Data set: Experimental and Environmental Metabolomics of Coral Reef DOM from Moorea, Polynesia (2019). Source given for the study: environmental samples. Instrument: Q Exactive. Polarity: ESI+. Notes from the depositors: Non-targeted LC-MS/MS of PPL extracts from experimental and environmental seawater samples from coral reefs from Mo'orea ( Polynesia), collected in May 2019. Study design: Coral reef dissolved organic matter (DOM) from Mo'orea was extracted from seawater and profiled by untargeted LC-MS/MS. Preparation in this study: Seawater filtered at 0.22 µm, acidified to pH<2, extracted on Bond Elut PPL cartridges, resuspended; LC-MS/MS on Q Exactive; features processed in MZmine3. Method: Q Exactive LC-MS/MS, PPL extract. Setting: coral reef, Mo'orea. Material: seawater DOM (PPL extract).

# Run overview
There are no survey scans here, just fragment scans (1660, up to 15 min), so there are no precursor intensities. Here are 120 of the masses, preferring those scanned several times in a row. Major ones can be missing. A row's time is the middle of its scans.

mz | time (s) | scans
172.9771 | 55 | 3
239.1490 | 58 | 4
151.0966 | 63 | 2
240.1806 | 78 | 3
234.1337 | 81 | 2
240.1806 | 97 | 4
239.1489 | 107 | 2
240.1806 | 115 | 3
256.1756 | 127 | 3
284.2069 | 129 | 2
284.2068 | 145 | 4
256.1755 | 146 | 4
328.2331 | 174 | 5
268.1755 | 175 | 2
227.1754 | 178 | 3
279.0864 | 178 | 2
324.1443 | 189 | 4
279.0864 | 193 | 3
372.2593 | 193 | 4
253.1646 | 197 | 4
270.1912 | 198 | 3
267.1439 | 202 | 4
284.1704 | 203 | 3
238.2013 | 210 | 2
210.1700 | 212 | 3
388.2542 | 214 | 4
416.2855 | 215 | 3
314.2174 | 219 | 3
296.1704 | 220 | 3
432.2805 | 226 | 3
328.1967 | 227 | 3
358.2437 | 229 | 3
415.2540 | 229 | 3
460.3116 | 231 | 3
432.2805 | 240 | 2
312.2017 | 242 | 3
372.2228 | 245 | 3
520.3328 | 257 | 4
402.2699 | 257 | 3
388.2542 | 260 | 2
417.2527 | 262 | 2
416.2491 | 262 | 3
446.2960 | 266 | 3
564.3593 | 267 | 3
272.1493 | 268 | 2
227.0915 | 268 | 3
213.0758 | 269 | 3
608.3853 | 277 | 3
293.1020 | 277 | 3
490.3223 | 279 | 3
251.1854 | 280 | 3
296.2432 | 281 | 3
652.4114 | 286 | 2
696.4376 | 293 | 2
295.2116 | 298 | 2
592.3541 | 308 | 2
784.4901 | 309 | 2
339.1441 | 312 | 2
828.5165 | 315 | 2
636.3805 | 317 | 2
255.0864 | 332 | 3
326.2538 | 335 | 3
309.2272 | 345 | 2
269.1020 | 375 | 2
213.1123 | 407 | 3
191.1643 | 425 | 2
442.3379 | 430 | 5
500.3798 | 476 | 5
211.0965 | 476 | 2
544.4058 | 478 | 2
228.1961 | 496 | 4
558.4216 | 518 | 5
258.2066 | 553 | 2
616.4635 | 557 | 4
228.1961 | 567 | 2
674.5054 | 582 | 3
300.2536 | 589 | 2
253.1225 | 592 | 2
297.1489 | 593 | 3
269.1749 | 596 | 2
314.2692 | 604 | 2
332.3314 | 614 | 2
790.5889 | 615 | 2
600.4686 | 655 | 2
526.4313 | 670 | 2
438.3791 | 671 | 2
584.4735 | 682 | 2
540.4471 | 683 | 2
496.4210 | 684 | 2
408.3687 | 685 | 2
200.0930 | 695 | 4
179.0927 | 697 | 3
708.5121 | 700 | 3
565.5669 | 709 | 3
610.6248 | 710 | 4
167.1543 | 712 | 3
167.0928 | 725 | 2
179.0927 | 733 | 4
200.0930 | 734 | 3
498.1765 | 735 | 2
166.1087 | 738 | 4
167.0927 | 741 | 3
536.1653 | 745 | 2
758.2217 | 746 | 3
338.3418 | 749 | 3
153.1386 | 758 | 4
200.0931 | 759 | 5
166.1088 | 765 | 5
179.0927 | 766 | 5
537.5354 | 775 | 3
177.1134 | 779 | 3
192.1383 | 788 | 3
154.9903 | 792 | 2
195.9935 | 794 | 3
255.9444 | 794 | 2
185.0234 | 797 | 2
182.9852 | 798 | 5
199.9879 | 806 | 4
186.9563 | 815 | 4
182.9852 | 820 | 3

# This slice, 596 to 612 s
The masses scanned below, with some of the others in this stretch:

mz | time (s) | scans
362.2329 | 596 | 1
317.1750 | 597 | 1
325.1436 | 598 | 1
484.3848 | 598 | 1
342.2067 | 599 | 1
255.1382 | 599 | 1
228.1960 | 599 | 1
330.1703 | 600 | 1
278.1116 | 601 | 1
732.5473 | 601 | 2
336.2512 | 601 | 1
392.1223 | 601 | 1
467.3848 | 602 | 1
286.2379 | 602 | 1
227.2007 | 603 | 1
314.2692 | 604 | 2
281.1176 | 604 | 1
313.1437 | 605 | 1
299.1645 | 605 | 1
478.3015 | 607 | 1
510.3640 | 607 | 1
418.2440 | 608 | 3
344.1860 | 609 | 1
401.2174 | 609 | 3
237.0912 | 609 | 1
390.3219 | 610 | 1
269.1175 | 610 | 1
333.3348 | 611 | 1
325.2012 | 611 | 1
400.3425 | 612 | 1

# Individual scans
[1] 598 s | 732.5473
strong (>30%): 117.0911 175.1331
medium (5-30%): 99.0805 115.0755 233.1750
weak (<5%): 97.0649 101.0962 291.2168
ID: Assigned product ions: 175.1331 C9H19O3+, 117.0911 C6H13O2+. [M+NH4]+ of C36H74O13, probably PPG (12), CC(O)COC(C)COC(C)COC(C)COC(C)COC(C)COC(C)COC(C)COC(C)COC(C)COC(C)COC(C)CO. Class: Organooxygen compounds.
Candidates for C36H74O13 [M+NH4]+, with the chance of each:
- PPG (12), CC(O)COC(C)COC(C)COC(C)COC(C)COC(C)COC(C)COC(C)COC(C)COC(C)COC(C)COC(C)CO, p=0.89
- something else, p=0.11

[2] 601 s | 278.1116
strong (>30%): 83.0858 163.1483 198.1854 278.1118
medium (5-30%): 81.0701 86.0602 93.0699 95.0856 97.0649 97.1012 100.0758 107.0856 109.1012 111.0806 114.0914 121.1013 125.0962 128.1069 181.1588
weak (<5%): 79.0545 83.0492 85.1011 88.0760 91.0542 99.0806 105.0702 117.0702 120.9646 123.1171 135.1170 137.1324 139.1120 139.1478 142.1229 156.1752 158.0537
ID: Fragments: 198.1854 C12H24NO+, 83.0858 C6H11+. C12H25BrNO+; most likely C12H24BrNO as [M+H]+. No structure assigned.
Candidates for C12H24BrNO [M+H]+, with the chance of each:
- 12-bromododecanamide, NC(=O)CCCCCCCCCCCBr, p=0.37
- something else, p=0.63

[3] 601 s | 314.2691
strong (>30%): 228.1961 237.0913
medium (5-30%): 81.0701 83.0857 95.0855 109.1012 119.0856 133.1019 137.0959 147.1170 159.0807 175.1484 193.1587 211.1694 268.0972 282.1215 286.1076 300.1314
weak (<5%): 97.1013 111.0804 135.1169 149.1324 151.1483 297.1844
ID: Ion formula probably C18H36NO3+. This scan alone may not settle the call.

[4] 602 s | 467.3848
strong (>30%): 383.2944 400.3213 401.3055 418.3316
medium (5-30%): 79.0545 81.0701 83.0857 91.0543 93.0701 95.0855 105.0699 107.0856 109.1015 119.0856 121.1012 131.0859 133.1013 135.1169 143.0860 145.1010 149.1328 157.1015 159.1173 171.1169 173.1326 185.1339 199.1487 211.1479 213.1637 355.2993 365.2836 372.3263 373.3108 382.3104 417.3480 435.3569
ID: Neutral losses: CH4O to 435.3569. Low-mass fragments fit 131.0859 C10H11+, 121.1012 C9H13+, 95.0855 C7H11+, 93.0701 C7H9+, 81.0701 C6H9+. Tentative formulas, best first: C27H51N2O4+, score 0.20. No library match.

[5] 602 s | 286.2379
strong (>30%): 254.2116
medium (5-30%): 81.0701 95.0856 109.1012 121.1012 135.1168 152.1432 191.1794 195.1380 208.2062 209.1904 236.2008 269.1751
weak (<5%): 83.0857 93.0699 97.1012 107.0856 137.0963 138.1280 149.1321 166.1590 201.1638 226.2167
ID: Fragment formulas: 254.2116 C15H28NO2+, 208.2062 C14H26N+. C16H32NO3+; most likely C16H31NO3 as [M+H]+. No structure assigned.

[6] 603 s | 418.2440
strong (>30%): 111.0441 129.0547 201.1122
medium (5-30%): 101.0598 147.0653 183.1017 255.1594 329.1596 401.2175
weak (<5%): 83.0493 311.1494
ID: Assigned ions: 201.1122 C10H17O4+, 129.0547 C6H9O3+. Ion formula C20H36NO8+; adduct and structure open.

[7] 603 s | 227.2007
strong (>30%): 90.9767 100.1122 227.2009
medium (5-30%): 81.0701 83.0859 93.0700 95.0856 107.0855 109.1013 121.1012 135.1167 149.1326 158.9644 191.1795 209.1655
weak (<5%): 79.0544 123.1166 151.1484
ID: Assigned product ions: 121.1012 C9H13+, 109.1013 C8H13+, 107.0855 C8H11+, 95.0856 C7H11+, 83.0859 C6H11+, 81.0701 C6H9+. C14H27O2+; most likely C14H26O2 as [M+H]+. No structure assigned. Some main peaks are unassigned, so the spectrum may be mixed.

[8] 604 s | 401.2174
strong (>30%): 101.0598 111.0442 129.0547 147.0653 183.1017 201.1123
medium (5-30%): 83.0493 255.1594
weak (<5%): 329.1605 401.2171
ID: Assigned ions: 201.1123 C10H17O4+, 183.1017 C10H15O3+, 147.0653 C6H11O4+, 129.0547 C6H9O3+, 111.0442 C6H7O2+, 101.0598 C5H9O2+. Ion formula C20H33O8+; adduct and structure open. Class: Carboxylic acids and derivatives.

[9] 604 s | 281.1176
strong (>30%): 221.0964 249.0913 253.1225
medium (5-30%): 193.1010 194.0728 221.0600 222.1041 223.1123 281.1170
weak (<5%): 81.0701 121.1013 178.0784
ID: Peaks explained: 253.1225 C17H17O2+, 249.0913 C17H13O2+. Ion formula C18H17O3+; adduct and structure open.

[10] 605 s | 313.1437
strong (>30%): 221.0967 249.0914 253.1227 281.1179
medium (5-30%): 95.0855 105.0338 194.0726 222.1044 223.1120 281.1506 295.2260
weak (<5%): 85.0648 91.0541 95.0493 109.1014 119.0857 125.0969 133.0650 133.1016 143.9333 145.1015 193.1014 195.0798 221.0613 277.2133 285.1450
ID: Neutral losses: CH4O to 281.1179, C2H4O2 to 253.1227. Assigned product ions: 281.1179 C18H17O3+, 253.1227 C17H17O2+, 249.0914 C17H13O2+, 221.0967 C16H13O+. C19H21O4+; most likely C19H20O4 as [M+H]+. No structure assigned.

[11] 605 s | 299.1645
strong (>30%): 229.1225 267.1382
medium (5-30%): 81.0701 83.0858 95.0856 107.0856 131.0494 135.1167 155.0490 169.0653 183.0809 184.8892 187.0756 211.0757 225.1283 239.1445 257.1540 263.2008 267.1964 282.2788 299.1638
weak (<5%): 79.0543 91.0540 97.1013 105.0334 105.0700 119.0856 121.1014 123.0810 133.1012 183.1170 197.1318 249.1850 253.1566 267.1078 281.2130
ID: Peaks explained: 267.1382 C18H19O2+, 229.1225 C15H17O2+, 225.1283 C16H17O+, 211.0757 C14H11O2+, 183.0809 C13H11O+, 131.0494 C9H7O+. Ion formula C19H23O3+; adduct and structure open.

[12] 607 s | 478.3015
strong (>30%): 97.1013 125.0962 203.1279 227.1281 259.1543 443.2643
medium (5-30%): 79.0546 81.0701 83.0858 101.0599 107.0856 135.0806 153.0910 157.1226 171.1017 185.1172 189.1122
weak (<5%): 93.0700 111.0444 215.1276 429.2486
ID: Neutral losses: H2O + NH3 to 443.2643. Fragments: 443.2643 C23H39O8+, 259.1543 C13H23O5+, 203.1279 C10H19O4+, 125.0962 C8H13O+. Ion formula probably C23H44NO9+.

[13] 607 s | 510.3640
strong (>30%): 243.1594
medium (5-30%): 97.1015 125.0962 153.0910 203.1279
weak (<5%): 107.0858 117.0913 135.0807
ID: Fragment formulas: 243.1594 C13H23O4+, 203.1279 C10H19O4+, 125.0962 C8H13O+, 97.1015 C7H13+. C25H52NO9+; most likely C25H48O9 as [M+NH4]+. No structure assigned.

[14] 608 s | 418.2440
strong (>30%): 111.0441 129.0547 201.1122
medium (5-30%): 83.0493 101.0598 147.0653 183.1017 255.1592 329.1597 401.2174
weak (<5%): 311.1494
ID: Fragments: 201.1122 C10H17O4+, 129.0547 C6H9O3+. Ion formula C20H36NO8+; adduct and structure open.

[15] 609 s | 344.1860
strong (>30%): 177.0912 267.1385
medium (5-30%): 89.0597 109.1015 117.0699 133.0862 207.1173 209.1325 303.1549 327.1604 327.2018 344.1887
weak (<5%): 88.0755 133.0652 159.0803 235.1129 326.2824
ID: Fragments: 267.1385 C18H19O2+, 177.0912 C11H13O2+. Ion formula C20H26NO4+; adduct and structure open.

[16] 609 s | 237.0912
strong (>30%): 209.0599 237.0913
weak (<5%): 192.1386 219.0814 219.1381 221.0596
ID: Assigned ions: 219.0814 C16H11O+, 209.0599 C14H9O2+. Ion formula C16H13O2+; adduct and structure open.

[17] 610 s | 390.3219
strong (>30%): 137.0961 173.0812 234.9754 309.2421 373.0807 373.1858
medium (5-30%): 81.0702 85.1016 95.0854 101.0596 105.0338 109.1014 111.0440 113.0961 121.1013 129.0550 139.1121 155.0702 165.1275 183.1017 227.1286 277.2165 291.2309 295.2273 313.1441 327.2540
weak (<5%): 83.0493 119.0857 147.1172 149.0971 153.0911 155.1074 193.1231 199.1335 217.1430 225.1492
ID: C21H44NO5+; most likely C21H40O5 as [M+NH4]+. No structure assigned. This scan alone may not settle the call.

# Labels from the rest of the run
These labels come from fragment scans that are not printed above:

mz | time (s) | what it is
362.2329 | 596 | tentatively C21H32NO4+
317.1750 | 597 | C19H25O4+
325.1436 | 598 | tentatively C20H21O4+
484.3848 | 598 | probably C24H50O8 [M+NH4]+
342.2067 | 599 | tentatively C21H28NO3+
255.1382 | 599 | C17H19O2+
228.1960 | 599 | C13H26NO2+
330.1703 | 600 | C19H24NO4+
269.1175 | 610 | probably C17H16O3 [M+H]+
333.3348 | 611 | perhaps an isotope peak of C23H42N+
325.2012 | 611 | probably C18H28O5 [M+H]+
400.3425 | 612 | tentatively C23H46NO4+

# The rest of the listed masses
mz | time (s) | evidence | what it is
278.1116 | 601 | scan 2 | probably C12H24BrNO [M+H]+
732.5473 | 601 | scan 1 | likely PPG (12), C36H74O13 [M+NH4]+, usually a lab contaminant
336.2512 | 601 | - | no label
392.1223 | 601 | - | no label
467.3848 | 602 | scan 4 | no label
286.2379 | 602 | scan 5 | probably C16H31NO3 [M+H]+
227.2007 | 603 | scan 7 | probably C14H26O2 [M+H]+ (the spectrum may be mixed)
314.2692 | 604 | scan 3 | tentatively C18H36NO3+
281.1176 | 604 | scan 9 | C18H17O3+
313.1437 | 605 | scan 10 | probably C19H20O4 [M+H]+
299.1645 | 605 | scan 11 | C19H23O3+
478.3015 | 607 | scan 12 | tentatively C23H44NO9+
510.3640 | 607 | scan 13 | probably C25H48O9 [M+NH4]+
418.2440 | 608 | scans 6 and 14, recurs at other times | C20H36NO8+ (perhaps background, or a peak's tail)
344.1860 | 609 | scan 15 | C20H26NO4+
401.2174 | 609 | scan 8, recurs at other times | C20H33O8+ (perhaps background, or a peak's tail)
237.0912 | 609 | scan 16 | C16H13O2+
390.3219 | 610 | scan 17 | probably C21H40O5 [M+NH4]+